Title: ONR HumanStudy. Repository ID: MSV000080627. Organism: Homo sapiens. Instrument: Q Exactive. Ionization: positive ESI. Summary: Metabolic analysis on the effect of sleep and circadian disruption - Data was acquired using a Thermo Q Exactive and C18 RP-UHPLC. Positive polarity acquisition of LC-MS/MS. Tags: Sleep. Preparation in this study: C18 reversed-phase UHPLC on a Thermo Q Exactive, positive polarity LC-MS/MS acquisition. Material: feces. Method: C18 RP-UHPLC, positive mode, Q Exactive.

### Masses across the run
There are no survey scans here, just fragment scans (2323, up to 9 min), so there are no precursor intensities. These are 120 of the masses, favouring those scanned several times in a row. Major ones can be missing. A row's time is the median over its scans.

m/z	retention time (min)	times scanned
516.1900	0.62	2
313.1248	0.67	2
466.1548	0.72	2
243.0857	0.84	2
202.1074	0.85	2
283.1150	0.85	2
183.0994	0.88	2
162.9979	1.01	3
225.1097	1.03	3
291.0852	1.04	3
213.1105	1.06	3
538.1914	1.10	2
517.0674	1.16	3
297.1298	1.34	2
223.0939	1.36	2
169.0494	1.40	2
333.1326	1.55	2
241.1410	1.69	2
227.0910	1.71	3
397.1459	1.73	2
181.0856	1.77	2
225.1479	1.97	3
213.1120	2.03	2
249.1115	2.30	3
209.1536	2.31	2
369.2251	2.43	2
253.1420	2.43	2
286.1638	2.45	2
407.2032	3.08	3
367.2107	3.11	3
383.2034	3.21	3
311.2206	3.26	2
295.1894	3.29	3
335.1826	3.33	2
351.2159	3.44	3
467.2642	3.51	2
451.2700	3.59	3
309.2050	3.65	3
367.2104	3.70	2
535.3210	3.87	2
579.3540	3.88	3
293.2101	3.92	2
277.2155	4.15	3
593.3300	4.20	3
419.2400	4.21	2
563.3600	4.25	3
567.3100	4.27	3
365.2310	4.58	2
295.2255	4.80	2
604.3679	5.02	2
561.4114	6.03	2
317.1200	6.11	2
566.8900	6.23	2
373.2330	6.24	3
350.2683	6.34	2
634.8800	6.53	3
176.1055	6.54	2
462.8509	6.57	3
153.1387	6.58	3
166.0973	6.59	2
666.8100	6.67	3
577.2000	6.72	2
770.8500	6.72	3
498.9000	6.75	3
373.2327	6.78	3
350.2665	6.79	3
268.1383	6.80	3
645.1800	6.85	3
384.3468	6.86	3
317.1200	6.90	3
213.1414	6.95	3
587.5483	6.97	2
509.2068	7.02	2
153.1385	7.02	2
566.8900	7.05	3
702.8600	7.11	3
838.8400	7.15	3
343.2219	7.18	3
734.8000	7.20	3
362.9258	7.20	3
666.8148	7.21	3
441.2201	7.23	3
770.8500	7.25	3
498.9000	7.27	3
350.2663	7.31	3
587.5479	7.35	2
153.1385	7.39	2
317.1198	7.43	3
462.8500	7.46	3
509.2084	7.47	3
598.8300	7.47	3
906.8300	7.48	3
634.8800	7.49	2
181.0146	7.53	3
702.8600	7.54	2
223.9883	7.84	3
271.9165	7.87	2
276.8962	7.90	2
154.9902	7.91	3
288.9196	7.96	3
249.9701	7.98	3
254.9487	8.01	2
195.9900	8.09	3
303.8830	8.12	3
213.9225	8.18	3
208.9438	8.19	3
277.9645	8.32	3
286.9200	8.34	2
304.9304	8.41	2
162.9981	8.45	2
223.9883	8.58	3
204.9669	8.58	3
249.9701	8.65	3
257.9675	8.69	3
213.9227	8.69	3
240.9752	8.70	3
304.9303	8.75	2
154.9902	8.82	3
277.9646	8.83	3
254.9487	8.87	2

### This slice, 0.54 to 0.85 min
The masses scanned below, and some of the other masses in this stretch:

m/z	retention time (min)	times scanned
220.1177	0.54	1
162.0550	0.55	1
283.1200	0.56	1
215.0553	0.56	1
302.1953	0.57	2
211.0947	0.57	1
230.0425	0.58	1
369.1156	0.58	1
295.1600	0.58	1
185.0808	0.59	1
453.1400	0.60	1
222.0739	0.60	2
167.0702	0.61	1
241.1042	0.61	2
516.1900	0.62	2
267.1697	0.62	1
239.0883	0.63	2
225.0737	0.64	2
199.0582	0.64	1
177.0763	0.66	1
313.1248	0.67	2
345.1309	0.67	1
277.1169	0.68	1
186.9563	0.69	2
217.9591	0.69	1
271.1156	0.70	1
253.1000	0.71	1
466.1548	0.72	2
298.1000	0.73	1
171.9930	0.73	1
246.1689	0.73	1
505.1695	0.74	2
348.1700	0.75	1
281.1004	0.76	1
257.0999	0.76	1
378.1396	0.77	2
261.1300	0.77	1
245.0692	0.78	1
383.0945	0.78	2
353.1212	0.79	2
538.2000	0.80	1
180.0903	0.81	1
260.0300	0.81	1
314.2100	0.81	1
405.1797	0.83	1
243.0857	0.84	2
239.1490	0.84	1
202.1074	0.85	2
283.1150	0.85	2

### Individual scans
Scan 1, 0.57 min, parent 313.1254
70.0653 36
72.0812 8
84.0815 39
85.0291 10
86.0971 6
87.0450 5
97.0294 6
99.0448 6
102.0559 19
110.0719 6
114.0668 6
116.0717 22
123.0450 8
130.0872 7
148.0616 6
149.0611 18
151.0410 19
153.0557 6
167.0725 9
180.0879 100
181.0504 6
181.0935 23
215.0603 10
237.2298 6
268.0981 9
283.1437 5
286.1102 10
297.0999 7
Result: Small ions: 130.0872 C6H12NO2+, 123.0450 C7H7O2+, 116.0717 C5H10NO2+, 102.0559 C4H8NO2+, 97.0294 C5H5O2+, 87.0450 C4H7O2+, 86.0971 C5H12N+, 85.0291 C4H5O2+, 84.0815 C5H10N+, 72.0812 C4H10N+, 70.0653 C4H8N+. Often a marker: 84.0815 (lysine or pipecolate immonium), 70.0653 (proline immonium); isomers are possible.

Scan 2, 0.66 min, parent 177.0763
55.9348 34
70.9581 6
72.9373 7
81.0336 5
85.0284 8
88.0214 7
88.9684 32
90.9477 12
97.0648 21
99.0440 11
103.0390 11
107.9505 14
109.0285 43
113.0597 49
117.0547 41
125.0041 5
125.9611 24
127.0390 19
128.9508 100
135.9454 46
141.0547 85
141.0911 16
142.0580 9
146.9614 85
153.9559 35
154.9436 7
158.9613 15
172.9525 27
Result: Composition C7H13O5+; not identified further. Some main peaks are unassigned, so the spectrum may be mixed.

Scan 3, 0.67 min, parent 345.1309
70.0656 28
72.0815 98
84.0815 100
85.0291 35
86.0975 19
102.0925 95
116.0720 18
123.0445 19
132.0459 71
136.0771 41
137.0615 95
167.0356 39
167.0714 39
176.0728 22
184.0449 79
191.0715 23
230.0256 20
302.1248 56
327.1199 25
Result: Mass differences fit H2O to 327.1199, HNCO to 302.1248. Small ions: 116.0720 C5H10NO2+, 102.0925 C5H12NO+, 86.0975 C5H12N+, 85.0291 C4H5O2+, 84.0815 C5H10N+, 72.0815 C4H10N+, 70.0656 C4H8N+. Often a marker: 86.0975 (leucine or isoleucine immonium), 84.0815 (lysine or pipecolate immonium), 70.0656 (proline immonium); isomers are possible.

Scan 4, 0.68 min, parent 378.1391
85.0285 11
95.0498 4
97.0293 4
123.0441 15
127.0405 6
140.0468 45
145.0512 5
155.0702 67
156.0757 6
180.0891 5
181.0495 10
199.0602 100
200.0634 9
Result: [M+NH4]+ of C15H20O10: Glucosyringic acid, COc1cc(C(=O)O)cc(OC)c1OC1OC(CO)C(O)C(O)C1O, or an isomer much like it. Class: Tannins.
Peak assignments:
  199.0602 C9H11O5+
  181.0495 C9H9O4+
  155.0702 C8H11O3+
  123.0441 C7H7O2+
  97.0293 C5H5O2+
  95.0498 C6H7O+
  85.0285 C4H5O2+
Possible structures for C15H20O10 [M+NH4]+ (probability):
  Glucosyringic acid, COc1cc(C(=O)O)cc(OC)c1OC1OC(CO)C(O)C(O)C1O, p=40%
  Benzoic acid + 1O, 2MeO, O-Hex, COc1cc(C(=O)OC2OC(CO)C(O)C(O)C2O)cc(OC)c1O, p=12%
  none of these, p=48%

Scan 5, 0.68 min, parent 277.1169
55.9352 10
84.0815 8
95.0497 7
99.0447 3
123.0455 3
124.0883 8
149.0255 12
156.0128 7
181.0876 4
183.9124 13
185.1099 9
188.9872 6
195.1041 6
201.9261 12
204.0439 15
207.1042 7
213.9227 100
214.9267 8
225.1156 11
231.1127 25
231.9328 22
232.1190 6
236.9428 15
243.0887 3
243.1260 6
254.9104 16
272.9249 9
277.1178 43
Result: Ion formula probably C12H18N2NaO4+. Another ion of the same compound would help confirm this. Some main peaks are unassigned, so the spectrum may be mixed.

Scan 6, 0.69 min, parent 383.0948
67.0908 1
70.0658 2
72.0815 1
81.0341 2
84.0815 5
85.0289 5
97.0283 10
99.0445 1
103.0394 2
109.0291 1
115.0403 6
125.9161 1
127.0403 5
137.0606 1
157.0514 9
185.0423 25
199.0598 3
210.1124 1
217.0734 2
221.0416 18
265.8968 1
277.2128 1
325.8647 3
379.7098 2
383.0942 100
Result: Elutes with scan 4, and the two masses fit one molecule, C15H20O10, as [M+NH4]+ there and [M+Na]+ here. From this scan alone: Candidate ion formulas, none certain: C11H20N4O9P+, score 0.09. Mass differences fit C6H10O5 to 221.0416. Small ions: 85.0289 C4H5O2+, 84.0815 C5H10N+, 70.0658 C4H8N+. Often a marker: 84.0815 (lysine or pipecolate immonium); isomers are possible.

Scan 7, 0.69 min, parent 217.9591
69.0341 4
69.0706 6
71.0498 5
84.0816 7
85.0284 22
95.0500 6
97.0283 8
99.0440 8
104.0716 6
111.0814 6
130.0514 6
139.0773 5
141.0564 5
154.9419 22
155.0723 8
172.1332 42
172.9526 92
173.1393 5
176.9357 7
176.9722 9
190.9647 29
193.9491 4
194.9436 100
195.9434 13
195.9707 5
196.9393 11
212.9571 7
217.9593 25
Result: Reads as iron adduct ion (FeC8H6N2S+).

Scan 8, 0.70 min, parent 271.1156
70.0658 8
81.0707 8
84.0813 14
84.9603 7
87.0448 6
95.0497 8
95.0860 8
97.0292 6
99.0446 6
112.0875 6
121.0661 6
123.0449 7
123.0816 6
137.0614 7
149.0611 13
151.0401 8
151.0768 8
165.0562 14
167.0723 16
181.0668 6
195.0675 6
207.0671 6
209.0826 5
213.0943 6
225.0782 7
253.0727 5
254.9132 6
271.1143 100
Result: Small ions: 95.0860 C7H11+, 87.0448 C4H7O2+, 84.0813 C5H10N+, 81.0707 C6H9+, 70.0658 C4H8N+. Often a marker: 84.0813 (lysine or pipecolate immonium), 70.0658 (proline immonium); isomers are possible.

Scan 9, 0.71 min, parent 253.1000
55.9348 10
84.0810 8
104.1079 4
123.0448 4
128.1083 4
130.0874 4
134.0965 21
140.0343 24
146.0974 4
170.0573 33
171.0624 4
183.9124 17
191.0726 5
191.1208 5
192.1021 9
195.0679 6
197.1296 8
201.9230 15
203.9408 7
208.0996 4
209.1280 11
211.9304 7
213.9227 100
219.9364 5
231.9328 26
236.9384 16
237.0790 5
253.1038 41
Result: Ion formula probably C8H17N2O7+. Another ion of the same compound would help confirm this. Some main peaks are unassigned, so the spectrum may be mixed.

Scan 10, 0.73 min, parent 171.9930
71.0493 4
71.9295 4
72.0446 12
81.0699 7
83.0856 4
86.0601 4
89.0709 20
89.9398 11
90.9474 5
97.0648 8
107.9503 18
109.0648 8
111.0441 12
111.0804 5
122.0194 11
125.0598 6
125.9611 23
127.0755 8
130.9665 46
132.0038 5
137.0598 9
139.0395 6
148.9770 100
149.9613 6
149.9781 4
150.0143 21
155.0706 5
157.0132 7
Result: Reads as inorganic or metal-containing ion.

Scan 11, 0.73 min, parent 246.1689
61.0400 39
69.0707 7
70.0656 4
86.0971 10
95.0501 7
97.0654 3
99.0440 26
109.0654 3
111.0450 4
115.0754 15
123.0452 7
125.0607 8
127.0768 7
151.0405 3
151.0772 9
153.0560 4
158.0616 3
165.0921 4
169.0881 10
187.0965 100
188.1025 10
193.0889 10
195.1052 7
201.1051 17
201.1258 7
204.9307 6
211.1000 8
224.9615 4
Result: Ion formula probably C12H24NO4+.
Peak assignments:
  187.0965 C9H15O4+ loss of C3H9N
  127.0768 C7H11O2+
  125.0607 C7H9O2+
  123.0452 C7H7O2+
  115.0754 C6H11O2+
  99.0440 C5H7O2+
  95.0501 C6H7O+
  86.0971 C5H12N+
  69.0707 C5H9+

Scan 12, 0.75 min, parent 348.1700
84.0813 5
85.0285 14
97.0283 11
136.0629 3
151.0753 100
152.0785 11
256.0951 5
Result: Small ions: 85.0285 C4H5O2+, 84.0813 C5H10N+.

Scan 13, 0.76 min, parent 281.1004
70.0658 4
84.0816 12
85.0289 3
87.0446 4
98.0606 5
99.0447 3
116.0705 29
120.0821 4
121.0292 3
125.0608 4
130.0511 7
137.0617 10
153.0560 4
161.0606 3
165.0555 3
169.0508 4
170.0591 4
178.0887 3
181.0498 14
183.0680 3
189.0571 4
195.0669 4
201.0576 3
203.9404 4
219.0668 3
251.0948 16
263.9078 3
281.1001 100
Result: Small ions: 125.0608 C7H9O2+, 116.0705 C5H10NO2+, 87.0446 C4H7O2+, 85.0289 C4H5O2+, 84.0816 C5H10N+, 70.0658 C4H8N+. Often a marker: 84.0816 (lysine or pipecolate immonium); isomers are possible.

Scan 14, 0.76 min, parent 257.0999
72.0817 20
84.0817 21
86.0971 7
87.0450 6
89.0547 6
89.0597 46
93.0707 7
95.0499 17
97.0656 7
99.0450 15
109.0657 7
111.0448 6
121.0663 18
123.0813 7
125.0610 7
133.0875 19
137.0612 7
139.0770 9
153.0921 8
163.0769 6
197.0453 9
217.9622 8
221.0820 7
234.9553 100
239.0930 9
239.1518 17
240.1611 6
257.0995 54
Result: Small ions: 99.0450 C5H7O2+, 93.0707 C7H9+, 89.0597 C4H9O2+, 87.0450 C4H7O2+, 86.0971 C5H12N+, 84.0817 C5H10N+, 72.0817 C4H10N+. Often a marker: 89.0597 (polyethylene glycol unit), 84.0817 (lysine or pipecolate immonium); isomers are possible.

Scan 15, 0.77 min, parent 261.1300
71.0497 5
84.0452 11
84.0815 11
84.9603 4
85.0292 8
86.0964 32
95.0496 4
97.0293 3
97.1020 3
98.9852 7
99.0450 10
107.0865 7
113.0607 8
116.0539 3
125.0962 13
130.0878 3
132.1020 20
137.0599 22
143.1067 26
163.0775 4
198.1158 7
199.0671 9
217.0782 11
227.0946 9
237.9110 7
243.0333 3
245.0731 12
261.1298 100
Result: Small ions: 113.0607 C6H9O2+, 107.0865 C8H11+, 99.0450 C5H7O2+, 97.1020 C7H13+, 86.0964 C5H12N+, 85.0292 C4H5O2+, 84.0452 C4H6NO+. Often a marker: 86.0964 (leucine or isoleucine immonium), 84.0452 (glutamate or glutamine fragment); isomers are possible.

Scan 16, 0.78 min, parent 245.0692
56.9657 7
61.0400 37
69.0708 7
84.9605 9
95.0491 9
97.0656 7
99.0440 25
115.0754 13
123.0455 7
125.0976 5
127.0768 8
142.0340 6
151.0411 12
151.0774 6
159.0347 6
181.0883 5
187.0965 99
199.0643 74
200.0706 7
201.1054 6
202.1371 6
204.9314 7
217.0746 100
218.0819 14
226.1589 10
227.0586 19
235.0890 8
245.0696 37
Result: Candidate ion formulas, none certain: C8H13N4O3S+, score 0.78. Top candidate: [M+H]+ of C8H12N4O3S. Assuming C8H13N4O3S+: peaks explained: 227.0586 C8H11N4O2S+, 217.0746 C7H13N4O2S+, 199.0643 C7H11N4OS+, 115.0754 C6H11O2+, 99.0440 C5H7O2+, 97.0656 C6H9O+, 95.0491 C6H7O+, 69.0708 C5H9+. Mass differences fit H2O to 227.0586, CO to 217.0746, CH2O2 to 199.0643.

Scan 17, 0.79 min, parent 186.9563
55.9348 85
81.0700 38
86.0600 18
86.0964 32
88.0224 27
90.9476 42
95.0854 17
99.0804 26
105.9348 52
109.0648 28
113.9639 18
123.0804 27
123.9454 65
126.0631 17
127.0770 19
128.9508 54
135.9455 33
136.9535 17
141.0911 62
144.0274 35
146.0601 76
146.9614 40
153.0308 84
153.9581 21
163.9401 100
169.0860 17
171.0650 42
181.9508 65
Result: Reads as iron adduct ion (FeC4H5NO4+).

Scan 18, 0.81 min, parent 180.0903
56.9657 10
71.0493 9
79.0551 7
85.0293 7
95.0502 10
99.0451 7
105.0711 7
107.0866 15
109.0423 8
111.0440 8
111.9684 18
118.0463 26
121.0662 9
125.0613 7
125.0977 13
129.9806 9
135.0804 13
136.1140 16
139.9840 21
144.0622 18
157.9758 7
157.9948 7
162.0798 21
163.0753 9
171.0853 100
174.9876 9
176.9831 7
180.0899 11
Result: Mass differences fit H2O to 162.0798. Small ions: 107.0866 C8H11+.

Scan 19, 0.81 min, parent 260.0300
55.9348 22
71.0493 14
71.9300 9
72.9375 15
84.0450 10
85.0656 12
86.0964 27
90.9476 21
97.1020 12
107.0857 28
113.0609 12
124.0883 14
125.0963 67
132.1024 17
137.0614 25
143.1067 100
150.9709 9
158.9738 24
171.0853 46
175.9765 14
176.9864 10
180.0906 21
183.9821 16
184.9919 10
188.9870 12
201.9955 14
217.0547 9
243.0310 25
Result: Small ions: 107.0857 C8H11+, 84.0450 C4H6NO+.

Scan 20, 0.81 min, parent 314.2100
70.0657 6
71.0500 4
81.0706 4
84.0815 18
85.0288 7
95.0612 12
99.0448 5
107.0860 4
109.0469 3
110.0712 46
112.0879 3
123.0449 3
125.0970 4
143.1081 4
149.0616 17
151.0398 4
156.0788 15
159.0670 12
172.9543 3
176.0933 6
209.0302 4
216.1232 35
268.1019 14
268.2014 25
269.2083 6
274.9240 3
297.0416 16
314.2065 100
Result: Ion formula probably C15H28N3O4+.
Peak assignments:
  314.2065 precursor
  268.2014 C14H26N3O2+ loss of CH2O2
  216.1232 C10H18NO4+ loss of C5H10N2
  151.0398 C8H7O3+
  123.0449 C7H7O2+
  110.0712 C5H8N3+
  107.0860 C8H11+
  99.0448 C5H7O2+
  95.0612 C5H7N2+
  85.0288 C4H5O2+
  84.0815 C5H10N+
  81.0706 C6H9+
  71.0500 C4H7O+
  70.0657 C4H8N+

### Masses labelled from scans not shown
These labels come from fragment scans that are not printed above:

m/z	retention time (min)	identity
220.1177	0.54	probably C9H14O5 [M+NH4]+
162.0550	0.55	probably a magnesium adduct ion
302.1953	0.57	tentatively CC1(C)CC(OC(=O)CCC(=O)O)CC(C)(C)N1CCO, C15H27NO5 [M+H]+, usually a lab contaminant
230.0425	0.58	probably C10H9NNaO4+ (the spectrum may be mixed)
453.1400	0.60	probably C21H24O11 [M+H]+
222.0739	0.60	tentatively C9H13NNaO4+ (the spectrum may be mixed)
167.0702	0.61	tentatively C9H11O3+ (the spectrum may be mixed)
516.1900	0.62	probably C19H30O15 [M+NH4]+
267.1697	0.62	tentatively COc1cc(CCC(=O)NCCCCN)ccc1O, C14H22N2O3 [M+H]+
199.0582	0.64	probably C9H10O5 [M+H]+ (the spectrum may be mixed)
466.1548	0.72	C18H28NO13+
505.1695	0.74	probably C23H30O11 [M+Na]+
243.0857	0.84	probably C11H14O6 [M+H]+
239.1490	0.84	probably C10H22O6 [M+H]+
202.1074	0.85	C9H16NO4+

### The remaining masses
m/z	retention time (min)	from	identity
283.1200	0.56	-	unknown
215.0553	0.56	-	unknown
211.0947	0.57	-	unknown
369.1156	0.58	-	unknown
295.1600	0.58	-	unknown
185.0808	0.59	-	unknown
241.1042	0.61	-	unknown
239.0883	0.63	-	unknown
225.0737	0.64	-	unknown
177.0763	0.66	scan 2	probably C7H13O5+ (the spectrum may be mixed)
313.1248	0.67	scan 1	unknown
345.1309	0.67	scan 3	unknown
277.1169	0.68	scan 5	tentatively C12H18N2NaO4+ (the spectrum may be mixed)
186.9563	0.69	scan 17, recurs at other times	probably an iron adduct ion (perhaps background, or a peak's tail)
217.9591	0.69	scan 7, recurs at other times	probably an iron adduct ion (perhaps background, or a peak's tail)
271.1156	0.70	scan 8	unknown
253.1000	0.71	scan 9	tentatively C8H17N2O7+ (the spectrum may be mixed)
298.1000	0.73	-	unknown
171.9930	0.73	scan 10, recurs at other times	probably an inorganic or metal-containing ion (perhaps background, or a peak's tail)
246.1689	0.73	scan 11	tentatively C12H24NO4+
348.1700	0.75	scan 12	unknown
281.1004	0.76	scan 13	unknown
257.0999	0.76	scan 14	unknown
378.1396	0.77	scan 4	Glucosyringic acid or an isomer, C15H20O10 [M+NH4]+
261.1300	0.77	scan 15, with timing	probably [M+Na]+ of the molecule that gives 239.1490 (C10H22O6)
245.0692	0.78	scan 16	unknown
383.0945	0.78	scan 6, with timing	probably [M+Na]+ of the molecule that gives 378.1396 (Glucosyringic acid or an isomer)
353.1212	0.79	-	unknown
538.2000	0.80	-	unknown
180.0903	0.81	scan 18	unknown
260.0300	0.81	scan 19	unknown
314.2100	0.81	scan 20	tentatively C15H28N3O4+
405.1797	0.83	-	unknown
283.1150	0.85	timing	probably [M+2Na-H]+ of the molecule that gives 239.1490 (C10H22O6)

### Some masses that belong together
- At 0.77 min, 2 masses probably come from one molecule, Glucosyringic acid or an isomer (C15H20O10): 378.1396 [M+NH4]+ and 383.0945 [M+Na]+.
- At 0.84 min, 3 masses probably come from one molecule, C10H22O6: 239.1490 [M+H]+, 261.1300 [M+Na]+ and 283.1150 [M+2Na-H]+.